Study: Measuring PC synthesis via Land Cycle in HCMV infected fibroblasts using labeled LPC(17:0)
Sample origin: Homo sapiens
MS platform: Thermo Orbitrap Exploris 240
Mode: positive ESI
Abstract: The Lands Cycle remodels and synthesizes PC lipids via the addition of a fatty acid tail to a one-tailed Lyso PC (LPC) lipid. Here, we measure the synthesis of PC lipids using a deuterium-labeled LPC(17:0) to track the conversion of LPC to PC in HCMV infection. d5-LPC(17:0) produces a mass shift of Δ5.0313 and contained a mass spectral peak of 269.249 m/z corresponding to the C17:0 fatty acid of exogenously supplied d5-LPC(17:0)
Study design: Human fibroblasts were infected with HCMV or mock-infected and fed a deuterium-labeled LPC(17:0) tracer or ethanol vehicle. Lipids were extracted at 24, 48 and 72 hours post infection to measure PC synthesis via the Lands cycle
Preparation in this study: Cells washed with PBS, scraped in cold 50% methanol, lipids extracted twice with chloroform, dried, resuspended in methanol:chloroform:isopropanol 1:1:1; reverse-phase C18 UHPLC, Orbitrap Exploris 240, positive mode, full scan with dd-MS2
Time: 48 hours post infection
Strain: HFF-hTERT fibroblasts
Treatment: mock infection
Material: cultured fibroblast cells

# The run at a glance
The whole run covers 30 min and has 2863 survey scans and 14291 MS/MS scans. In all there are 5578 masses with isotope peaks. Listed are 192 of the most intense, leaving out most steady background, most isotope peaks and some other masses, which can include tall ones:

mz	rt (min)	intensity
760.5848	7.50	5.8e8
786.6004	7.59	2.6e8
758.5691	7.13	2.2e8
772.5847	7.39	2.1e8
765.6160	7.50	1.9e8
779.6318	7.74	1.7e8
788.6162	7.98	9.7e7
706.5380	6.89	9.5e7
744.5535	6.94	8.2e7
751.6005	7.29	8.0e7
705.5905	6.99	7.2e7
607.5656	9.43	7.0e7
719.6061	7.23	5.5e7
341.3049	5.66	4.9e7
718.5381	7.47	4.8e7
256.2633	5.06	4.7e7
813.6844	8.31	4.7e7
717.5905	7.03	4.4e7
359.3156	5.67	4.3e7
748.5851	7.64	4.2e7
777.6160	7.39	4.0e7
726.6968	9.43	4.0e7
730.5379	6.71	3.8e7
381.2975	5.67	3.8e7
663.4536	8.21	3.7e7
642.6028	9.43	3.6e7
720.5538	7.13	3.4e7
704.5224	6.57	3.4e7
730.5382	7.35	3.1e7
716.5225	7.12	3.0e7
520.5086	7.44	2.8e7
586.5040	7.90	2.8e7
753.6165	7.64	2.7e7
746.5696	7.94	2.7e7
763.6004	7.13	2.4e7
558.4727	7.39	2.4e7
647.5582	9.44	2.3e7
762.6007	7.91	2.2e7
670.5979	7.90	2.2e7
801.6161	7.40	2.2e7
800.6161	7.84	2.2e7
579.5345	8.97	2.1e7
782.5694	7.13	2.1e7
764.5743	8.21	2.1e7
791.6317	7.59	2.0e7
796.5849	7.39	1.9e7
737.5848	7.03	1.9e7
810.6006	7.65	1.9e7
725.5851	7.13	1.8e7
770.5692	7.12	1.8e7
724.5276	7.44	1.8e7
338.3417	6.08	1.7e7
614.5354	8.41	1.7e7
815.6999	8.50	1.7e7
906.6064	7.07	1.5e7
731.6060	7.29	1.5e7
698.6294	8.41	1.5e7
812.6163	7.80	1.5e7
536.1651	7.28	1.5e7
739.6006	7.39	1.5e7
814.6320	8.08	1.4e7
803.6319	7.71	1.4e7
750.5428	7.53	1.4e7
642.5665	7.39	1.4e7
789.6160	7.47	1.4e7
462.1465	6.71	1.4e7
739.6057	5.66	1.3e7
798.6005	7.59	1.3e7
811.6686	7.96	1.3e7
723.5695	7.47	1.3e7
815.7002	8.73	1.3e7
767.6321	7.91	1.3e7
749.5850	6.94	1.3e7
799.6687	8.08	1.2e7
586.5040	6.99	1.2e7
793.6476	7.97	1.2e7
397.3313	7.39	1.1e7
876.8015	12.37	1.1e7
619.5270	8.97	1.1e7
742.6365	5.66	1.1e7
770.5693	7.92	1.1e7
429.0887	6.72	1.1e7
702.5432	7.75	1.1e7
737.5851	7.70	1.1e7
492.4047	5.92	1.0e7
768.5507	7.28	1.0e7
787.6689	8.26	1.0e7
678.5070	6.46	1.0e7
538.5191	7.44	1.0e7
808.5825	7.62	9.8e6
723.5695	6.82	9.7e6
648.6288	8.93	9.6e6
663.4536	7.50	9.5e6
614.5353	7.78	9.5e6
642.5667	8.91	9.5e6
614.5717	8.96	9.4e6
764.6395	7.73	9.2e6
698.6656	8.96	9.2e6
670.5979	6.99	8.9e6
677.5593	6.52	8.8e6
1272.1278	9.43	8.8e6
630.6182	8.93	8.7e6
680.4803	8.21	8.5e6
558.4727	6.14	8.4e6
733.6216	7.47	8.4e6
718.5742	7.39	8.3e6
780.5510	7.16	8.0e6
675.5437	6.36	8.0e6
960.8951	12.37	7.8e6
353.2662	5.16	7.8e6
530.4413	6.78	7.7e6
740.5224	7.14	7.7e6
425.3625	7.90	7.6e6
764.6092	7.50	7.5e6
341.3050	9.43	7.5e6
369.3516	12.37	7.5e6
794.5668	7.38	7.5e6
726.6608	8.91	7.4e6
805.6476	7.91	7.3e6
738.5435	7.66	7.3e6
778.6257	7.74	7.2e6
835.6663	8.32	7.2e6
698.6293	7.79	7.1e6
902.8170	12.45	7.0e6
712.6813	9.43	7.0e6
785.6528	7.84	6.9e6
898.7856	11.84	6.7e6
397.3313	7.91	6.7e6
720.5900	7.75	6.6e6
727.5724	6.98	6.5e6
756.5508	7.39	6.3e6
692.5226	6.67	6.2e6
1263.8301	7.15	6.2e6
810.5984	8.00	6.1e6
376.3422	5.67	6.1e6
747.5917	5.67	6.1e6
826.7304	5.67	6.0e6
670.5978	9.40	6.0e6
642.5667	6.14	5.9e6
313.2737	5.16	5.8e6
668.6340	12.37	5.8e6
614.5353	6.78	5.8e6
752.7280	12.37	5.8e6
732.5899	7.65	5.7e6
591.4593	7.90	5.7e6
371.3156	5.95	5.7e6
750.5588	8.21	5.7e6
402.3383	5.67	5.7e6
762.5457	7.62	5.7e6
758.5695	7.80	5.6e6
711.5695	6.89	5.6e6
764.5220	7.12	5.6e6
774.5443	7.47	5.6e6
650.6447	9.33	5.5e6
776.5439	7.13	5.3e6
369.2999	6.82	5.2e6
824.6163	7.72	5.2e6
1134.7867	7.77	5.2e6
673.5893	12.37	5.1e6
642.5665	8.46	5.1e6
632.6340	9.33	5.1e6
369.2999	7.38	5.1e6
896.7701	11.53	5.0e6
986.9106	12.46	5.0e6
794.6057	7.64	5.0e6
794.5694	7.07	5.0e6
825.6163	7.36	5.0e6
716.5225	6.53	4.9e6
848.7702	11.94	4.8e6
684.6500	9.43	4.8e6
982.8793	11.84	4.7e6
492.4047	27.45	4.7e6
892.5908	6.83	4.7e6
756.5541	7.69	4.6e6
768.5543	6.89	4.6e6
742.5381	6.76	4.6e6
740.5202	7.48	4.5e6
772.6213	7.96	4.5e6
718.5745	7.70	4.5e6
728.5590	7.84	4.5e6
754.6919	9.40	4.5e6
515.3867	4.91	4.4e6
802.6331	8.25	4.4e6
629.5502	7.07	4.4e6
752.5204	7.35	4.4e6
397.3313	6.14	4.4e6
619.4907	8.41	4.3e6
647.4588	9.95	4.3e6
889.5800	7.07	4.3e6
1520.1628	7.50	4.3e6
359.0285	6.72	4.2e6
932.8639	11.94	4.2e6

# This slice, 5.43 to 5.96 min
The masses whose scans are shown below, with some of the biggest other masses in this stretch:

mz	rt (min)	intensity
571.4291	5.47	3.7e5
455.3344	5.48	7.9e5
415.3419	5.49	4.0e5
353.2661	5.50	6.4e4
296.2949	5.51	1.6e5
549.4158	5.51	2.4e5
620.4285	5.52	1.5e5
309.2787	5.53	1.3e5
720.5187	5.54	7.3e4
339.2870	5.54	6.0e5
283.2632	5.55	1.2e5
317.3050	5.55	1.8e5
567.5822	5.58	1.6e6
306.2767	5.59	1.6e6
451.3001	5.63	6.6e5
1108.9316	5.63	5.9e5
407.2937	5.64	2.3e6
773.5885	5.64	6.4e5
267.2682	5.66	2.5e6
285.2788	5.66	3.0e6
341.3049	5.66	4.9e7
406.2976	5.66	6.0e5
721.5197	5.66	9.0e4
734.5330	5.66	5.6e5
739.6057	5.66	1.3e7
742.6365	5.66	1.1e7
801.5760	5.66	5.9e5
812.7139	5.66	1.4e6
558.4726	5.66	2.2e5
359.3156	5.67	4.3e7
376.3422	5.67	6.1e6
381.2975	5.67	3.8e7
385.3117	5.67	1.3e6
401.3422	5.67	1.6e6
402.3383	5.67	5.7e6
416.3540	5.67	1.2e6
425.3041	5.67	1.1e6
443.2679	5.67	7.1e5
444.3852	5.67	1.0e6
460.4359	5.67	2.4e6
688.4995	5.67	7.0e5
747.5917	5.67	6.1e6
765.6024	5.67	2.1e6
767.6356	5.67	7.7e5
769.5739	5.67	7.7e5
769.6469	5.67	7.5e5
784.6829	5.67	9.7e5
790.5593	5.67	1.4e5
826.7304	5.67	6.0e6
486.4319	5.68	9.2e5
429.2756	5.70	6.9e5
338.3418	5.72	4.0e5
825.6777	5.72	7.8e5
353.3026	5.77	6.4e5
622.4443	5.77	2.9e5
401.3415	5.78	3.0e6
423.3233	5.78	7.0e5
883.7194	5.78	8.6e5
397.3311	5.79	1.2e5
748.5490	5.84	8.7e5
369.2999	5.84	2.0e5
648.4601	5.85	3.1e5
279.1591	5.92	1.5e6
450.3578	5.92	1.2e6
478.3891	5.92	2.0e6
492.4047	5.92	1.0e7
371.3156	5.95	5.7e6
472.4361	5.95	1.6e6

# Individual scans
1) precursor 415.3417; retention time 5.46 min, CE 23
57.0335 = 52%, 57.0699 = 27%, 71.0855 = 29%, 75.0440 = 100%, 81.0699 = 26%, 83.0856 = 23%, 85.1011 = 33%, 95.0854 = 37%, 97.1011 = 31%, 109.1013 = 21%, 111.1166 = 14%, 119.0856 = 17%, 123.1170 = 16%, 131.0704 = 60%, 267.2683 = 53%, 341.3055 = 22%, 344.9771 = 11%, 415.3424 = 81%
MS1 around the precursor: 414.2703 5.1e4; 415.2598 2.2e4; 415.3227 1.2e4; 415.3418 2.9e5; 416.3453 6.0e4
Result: C24H47O5+; most likely C24H46O5 as [M+H]+. No structure assigned. Likely class: Glycerolipids.
Annotated peaks: m/z 57.0335 C3H5O+; m/z 57.0699 C4H9+; m/z 71.0855 C5H11+; m/z 75.0440 C3H7O2+; m/z 81.0699 C6H9+; m/z 83.0856 C6H11+; m/z 85.1011 C6H13+; m/z 95.0854 C7H11+; m/z 97.1011 C7H13+; m/z 109.1013 C8H13+; m/z 111.1166 C8H15+; m/z 119.0856 C9H11+; m/z 123.1170 C9H15+; m/z 131.0704 C6H11O3+; m/z 267.2683 C18H35O+ loss of C6H12O4; m/z 341.3055 C21H41O3+ loss of C3H6O2; m/z 415.3424 C24H47O5+ precursor
Ranked candidates for C24H48O6 [M+H-H2O]+: 3-(2,3-Dihydroxypropoxy)-2-hydroxypropyl stearate, CCCCCCCCCCCCCCCCCC(=O)OCC(O)COCC(O)CO (0.11); [2-(2,3-dihydroxypropoxy)-3-hydroxypropyl] octadecanoate, CCCCCCCCCCCCCCCCCC(=O)OCC(CO)OCC(O)CO (0.03); none of these (0.86)

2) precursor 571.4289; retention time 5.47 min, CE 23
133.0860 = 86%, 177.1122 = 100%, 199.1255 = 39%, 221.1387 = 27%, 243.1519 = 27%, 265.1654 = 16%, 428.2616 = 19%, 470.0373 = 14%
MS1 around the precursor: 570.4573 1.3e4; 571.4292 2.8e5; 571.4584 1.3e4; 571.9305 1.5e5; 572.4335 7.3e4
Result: Unknown.

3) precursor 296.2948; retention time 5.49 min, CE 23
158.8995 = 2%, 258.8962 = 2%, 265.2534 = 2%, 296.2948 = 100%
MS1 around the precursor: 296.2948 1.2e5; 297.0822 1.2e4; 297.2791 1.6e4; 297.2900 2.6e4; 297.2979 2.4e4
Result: Tentative composition C19H38NO+.

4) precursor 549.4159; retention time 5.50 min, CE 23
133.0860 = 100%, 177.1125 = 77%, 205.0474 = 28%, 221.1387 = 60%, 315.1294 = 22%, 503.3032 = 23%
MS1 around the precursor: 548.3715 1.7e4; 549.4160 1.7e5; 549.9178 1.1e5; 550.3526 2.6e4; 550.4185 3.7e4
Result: Tentative formulas, best first: C33H57O6+, score 0.28.

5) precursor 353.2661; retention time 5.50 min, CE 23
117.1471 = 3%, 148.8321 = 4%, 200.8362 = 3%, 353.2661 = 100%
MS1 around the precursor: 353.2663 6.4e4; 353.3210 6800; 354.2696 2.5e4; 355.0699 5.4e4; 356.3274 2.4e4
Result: Tentative composition C19H38NaO4+. Another ion of the same compound would help confirm this.

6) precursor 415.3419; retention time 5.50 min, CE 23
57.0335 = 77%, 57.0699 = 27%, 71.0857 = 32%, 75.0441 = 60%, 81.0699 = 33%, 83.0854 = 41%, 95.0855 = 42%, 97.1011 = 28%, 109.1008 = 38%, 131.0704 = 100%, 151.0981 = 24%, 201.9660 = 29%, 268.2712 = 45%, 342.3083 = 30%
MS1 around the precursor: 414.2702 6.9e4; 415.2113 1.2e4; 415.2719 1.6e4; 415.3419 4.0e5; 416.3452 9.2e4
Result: C24H47O5+; most likely C24H46O5 as [M+H]+. No structure assigned.
Annotated peaks: m/z 57.0335 C3H5O+; m/z 57.0699 C4H9+; m/z 71.0857 C5H11+; m/z 75.0441 C3H7O2+; m/z 81.0699 C6H9+; m/z 83.0854 C6H11+; m/z 95.0855 C7H11+; m/z 97.1011 C7H13+; m/z 109.1008 C8H13+; m/z 131.0704 C6H11O3+

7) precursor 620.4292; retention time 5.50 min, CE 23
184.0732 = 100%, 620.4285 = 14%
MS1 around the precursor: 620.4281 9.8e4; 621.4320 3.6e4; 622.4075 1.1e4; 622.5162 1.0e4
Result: Lipid: PC 24:1 (C32H62NO8P, [M+H]+).
Annotated peaks: m/z 184.0732 C5H15NO4P+; m/z 620.4285 C32H63NO8P+ precursor

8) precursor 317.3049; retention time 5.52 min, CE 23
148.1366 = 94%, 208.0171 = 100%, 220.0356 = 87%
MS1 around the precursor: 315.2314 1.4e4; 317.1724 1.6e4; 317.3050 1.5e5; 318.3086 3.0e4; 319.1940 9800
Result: Tentative composition C19H41O3+. Some main peaks are unassigned, so the spectrum may be mixed.

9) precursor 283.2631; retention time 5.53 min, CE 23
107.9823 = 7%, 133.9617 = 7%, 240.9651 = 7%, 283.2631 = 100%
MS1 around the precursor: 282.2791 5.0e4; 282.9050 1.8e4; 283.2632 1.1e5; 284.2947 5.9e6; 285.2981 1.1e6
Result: Tentative composition C18H35O2+.

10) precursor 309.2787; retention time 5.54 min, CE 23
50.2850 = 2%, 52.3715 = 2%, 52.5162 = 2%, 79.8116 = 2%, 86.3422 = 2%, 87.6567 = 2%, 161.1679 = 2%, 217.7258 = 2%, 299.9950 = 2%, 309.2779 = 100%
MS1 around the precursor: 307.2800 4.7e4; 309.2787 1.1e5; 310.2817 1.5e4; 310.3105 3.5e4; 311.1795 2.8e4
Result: Tentative composition C20H37O2+. Another ion of the same compound would help confirm this.

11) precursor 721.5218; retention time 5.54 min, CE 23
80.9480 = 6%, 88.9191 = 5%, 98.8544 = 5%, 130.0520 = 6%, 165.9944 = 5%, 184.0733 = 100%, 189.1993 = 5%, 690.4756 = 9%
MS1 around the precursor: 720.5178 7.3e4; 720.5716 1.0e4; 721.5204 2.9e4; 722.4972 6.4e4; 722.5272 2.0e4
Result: Tentatively the lipid PS O-32:1 (C38H74NO9P, [M+H]+). What was isolated is the M+1 isotope of that ion.

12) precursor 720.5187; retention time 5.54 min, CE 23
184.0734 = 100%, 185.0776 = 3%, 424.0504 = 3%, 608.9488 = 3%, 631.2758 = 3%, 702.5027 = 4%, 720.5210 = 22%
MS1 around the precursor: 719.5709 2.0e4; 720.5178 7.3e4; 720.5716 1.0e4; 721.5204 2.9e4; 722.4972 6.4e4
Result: Tentatively the lipid PS O-32:1 (C38H74NO9P, [M+H]+). This scan alone may not settle the call.
Annotated peaks: m/z 184.0734 C5H15NO4P+; m/z 720.5210 C38H75NO9P+ precursor

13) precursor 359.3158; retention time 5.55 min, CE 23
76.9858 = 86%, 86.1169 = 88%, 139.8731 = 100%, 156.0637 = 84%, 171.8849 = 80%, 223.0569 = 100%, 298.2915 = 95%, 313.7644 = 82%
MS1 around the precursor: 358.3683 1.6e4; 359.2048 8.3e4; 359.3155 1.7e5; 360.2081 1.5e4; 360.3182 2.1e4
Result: Tentative composition C21H43O4+. This scan alone may not settle the call. Some main peaks are unassigned, so the spectrum may be mixed.

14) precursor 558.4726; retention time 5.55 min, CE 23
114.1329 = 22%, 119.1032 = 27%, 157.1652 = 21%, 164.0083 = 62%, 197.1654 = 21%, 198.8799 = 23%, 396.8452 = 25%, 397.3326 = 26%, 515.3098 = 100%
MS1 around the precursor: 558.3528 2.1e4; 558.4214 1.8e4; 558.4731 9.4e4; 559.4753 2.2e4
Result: Ion formula C32H64NO6+; adduct and structure open. This scan alone may not settle the call. Some main peaks are unassigned, so the spectrum may be mixed.

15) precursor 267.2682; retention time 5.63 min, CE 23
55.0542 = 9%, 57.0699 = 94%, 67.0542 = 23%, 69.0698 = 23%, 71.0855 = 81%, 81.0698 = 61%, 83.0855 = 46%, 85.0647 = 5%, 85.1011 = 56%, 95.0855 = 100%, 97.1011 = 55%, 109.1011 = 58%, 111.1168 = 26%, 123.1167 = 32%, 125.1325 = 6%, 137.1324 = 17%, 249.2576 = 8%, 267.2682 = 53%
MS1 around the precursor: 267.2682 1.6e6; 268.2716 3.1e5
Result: Ion formula C18H35O+; adduct and structure open. Likely class: Fatty Acyls.
Annotated peaks: m/z 55.0542 C4H7+; m/z 57.0699 C4H9+; m/z 67.0542 C5H7+; m/z 69.0698 C5H9+ loss of C13H26O; m/z 71.0855 C5H11+ loss of C13H24O; m/z 81.0698 C6H9+ loss of C12H26O; m/z 83.0855 C6H11+ loss of C12H24O; m/z 85.0647 C5H9O+ loss of C13H26; m/z 85.1011 C6H13+ loss of C12H22O; m/z 95.0855 C7H11+ loss of C11H24O; m/z 97.1011 C7H13+ loss of C11H22O; m/z 109.1011 C8H13+ loss of C10H22O; m/z 111.1168 C8H15+ loss of C10H20O; m/z 123.1167 C9H15+ loss of C9H20O; m/z 125.1325 C9H17+ loss of C9H18O; m/z 137.1324 C10H17+ loss of C8H18O; m/z 249.2576 C18H33+ loss of H2O; m/z 267.2682 C18H35O+ precursor

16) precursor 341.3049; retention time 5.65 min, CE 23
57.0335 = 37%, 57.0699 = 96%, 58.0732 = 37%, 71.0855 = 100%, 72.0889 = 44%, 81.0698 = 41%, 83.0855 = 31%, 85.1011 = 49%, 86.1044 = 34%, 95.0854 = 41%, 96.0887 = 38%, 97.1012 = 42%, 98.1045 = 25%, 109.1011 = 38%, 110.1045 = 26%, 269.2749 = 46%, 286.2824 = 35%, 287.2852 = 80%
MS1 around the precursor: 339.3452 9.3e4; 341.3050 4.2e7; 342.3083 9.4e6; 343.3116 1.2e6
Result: Ion formula C21H41O3+; adduct and structure open.
Annotated peaks: m/z 57.0335 C3H5O+; m/z 57.0699 C4H9+; m/z 71.0855 C5H11+; m/z 81.0698 C6H9+; m/z 83.0855 C6H11+; m/z 85.1011 C6H13+; m/z 95.0854 C7H11+; m/z 97.1012 C7H13+; m/z 109.1011 C8H13+
Ranked candidates for C21H40O3 [M+H]+: Glycidyl stearate, CCCCCCCCCCCCCCCCCC(=O)OCC1CO1 (0.15); none of these (0.85)

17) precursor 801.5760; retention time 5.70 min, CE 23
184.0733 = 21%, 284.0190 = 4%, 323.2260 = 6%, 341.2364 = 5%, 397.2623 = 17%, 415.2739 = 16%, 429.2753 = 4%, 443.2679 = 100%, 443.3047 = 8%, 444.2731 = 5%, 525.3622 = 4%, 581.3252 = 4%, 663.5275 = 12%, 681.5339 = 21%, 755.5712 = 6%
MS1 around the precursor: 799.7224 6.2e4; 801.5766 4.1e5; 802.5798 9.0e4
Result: Tentative composition C43H82N2O9P+. Another ion of the same compound would help confirm this.
Annotated peaks: m/z 184.0733 C5H15NO4P+; m/z 397.2623 C21H38N2O3P+; m/z 415.2739 C28H35N2O+; m/z 443.2679 C22H40N2O5P+; m/z 681.5339 C39H74N2O5P+ loss of C4H8O4; m/z 755.5712 C42H80N2O7P+ loss of CH2O2

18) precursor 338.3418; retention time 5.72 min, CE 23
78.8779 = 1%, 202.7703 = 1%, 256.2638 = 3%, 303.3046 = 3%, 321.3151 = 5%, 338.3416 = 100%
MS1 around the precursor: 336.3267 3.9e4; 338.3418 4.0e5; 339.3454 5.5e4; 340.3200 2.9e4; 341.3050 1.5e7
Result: C22H44NO+; most likely C22H43NO as [M+H]+. No structure assigned.
Annotated peaks: m/z 256.2638 C16H34NO+ loss of C6H10; m/z 303.3046 C22H39+ loss of H2O + NH3; m/z 321.3151 C22H41O+ loss of NH3; m/z 338.3416 C22H44NO+ precursor

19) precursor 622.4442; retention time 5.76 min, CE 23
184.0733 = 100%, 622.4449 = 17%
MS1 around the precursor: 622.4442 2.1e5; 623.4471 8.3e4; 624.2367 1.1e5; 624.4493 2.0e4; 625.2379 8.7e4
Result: Lipid: PC 24:0 (C32H64NO8P, [M+H]+).
Annotated peaks: m/z 184.0733 C5H15NO4P+; m/z 622.4449 C32H65NO8P+ precursor

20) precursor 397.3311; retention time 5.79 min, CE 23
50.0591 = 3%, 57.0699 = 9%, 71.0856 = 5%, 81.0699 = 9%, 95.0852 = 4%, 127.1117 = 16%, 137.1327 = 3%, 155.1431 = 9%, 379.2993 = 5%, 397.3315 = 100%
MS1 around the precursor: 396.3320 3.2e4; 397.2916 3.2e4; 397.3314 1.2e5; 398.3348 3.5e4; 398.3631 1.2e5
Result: Ion formula C24H45O4+; adduct and structure open.
Annotated peaks: m/z 57.0699 C4H9+; m/z 71.0856 C5H11+; m/z 81.0699 C6H9+; m/z 95.0852 C7H11+; m/z 127.1117 C8H15O+; m/z 137.1327 C10H17+; m/z 155.1431 C10H19O+; m/z 397.3315 C24H45O4+ precursor

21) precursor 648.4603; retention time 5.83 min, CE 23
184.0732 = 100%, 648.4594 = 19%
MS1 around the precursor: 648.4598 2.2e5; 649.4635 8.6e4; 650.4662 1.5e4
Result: C34H67NO8P+; most likely C34H66NO8P as [M+H]+. No structure assigned. Likely class: Glycerophospholipids.
Annotated peaks: m/z 184.0732 C5H15NO4P+; m/z 648.4594 C34H67NO8P+ precursor

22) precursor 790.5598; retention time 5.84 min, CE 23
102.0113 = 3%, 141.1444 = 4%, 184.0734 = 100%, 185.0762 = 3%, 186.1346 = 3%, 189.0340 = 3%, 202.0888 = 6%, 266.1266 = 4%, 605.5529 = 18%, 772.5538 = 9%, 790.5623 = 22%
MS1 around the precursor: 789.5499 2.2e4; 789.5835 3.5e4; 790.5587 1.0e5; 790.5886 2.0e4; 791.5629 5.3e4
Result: Tentative composition C42H81NO10P+. Likely class: Glycerophospholipids.
Annotated peaks: m/z 184.0734 C5H15NO4P+; m/z 790.5623 C42H81NO10P+ precursor

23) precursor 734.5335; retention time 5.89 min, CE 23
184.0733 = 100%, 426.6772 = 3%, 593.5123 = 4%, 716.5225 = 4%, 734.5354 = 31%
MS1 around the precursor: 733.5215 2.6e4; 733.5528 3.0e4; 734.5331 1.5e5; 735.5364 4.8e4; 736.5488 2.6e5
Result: Ion formula C39H77NO9P+; adduct and structure open. Likely class: Glycerophospholipids.
Annotated peaks: m/z 184.0733 C5H15NO4P+; m/z 593.5123 C37H69O5+ loss of C2H8NO4P; m/z 716.5225 C39H75NO8P+ loss of H2O; m/z 734.5354 C39H77NO9P+ precursor

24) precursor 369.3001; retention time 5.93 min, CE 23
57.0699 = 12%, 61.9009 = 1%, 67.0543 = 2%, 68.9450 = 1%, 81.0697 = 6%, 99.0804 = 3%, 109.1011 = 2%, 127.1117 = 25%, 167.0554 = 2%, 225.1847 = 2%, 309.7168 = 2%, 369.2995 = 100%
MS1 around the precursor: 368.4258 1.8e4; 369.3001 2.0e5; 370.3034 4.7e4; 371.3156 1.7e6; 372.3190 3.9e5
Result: Ion formula C22H41O4+; adduct and structure open. Likely class: Fatty Acyls.
Annotated peaks: m/z 57.0699 C4H9+; m/z 67.0543 C5H7+; m/z 81.0697 C6H9+; m/z 99.0804 C6H11O+; m/z 109.1011 C8H13+; m/z 127.1117 C8H15O+; m/z 225.1847 C14H25O2+ loss of C8H16O2; m/z 369.2995 C22H41O4+ precursor

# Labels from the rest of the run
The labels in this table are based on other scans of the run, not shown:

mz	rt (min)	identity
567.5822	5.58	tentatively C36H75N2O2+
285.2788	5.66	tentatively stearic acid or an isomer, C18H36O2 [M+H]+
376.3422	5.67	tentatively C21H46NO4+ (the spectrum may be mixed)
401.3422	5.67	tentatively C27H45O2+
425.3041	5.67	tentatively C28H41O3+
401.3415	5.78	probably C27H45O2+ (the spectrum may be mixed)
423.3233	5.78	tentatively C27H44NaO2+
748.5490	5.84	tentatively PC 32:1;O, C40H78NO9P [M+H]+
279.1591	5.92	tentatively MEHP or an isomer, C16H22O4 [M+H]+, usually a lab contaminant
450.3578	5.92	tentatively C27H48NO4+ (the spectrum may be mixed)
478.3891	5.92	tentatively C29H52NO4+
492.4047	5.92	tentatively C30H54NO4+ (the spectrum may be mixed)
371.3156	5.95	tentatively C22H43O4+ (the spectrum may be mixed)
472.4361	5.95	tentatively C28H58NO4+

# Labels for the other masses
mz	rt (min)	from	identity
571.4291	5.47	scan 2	unassigned
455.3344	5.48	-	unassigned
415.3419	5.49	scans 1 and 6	probably C24H46O5 [M+H]+
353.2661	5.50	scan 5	tentatively C19H38NaO4+
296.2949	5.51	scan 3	tentatively C19H38NO+
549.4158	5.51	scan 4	unassigned
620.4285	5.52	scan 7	PC 24:1, C32H62NO8P [M+H]+
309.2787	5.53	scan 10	tentatively C20H37O2+
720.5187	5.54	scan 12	tentatively PS O-32:1, C38H74NO9P [M+H]+
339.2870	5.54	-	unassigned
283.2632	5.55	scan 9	tentatively C18H35O2+
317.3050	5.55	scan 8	tentatively C19H41O3+ (the spectrum may be mixed)
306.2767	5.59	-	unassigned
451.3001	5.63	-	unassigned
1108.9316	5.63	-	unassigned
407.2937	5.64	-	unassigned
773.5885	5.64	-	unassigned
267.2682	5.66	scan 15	C18H35O+
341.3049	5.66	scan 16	C21H41O3+
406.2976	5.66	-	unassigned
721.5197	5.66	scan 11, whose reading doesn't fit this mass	unassigned
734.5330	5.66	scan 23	C39H77NO9P+
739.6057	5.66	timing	probably [2M+Na]+ of the molecule that gives 359.3156 (tentatively C21H42O4)
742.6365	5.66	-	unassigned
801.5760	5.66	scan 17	tentatively C43H82N2O9P+
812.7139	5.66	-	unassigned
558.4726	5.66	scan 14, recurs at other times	probably C32H64NO6+ (the spectrum may be mixed) (perhaps background, or a peak's tail)
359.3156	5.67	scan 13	tentatively C21H43O4+ (the spectrum may be mixed), which with 381.2975 and 739.6057 fits [M+H]+ of C21H42O4
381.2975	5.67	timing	probably [M+Na]+ of the molecule that gives 359.3156 (tentatively C21H42O4)
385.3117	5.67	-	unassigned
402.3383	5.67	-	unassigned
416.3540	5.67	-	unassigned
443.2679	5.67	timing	probably an in-source fragment of the molecule that gives 801.5760 (tentatively C43H82N2O9P+)
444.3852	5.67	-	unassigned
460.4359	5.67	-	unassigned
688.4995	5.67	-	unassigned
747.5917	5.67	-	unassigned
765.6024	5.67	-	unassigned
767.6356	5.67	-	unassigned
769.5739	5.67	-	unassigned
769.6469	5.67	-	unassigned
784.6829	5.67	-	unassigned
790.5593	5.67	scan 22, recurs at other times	tentatively C42H81NO10P+ (perhaps background, or a peak's tail)
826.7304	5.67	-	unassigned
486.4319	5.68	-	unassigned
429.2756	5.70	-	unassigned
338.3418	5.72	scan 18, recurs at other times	probably C22H43NO [M+H]+ (perhaps background, or a peak's tail)
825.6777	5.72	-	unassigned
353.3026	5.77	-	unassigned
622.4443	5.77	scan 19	PC 24:0, C32H64NO8P [M+H]+
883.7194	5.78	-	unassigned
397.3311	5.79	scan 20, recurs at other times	C24H45O4+ (perhaps background, or a peak's tail)
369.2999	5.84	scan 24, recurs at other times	C22H41O4+ (perhaps background, or a peak's tail)
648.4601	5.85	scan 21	probably C34H66NO8P [M+H]+

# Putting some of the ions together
- At 5.67 min, 3 masses probably come from one molecule, C21H42O4: 359.3156 [M+H]+, 381.2975 [M+Na]+ and 739.6057 [2M+Na]+.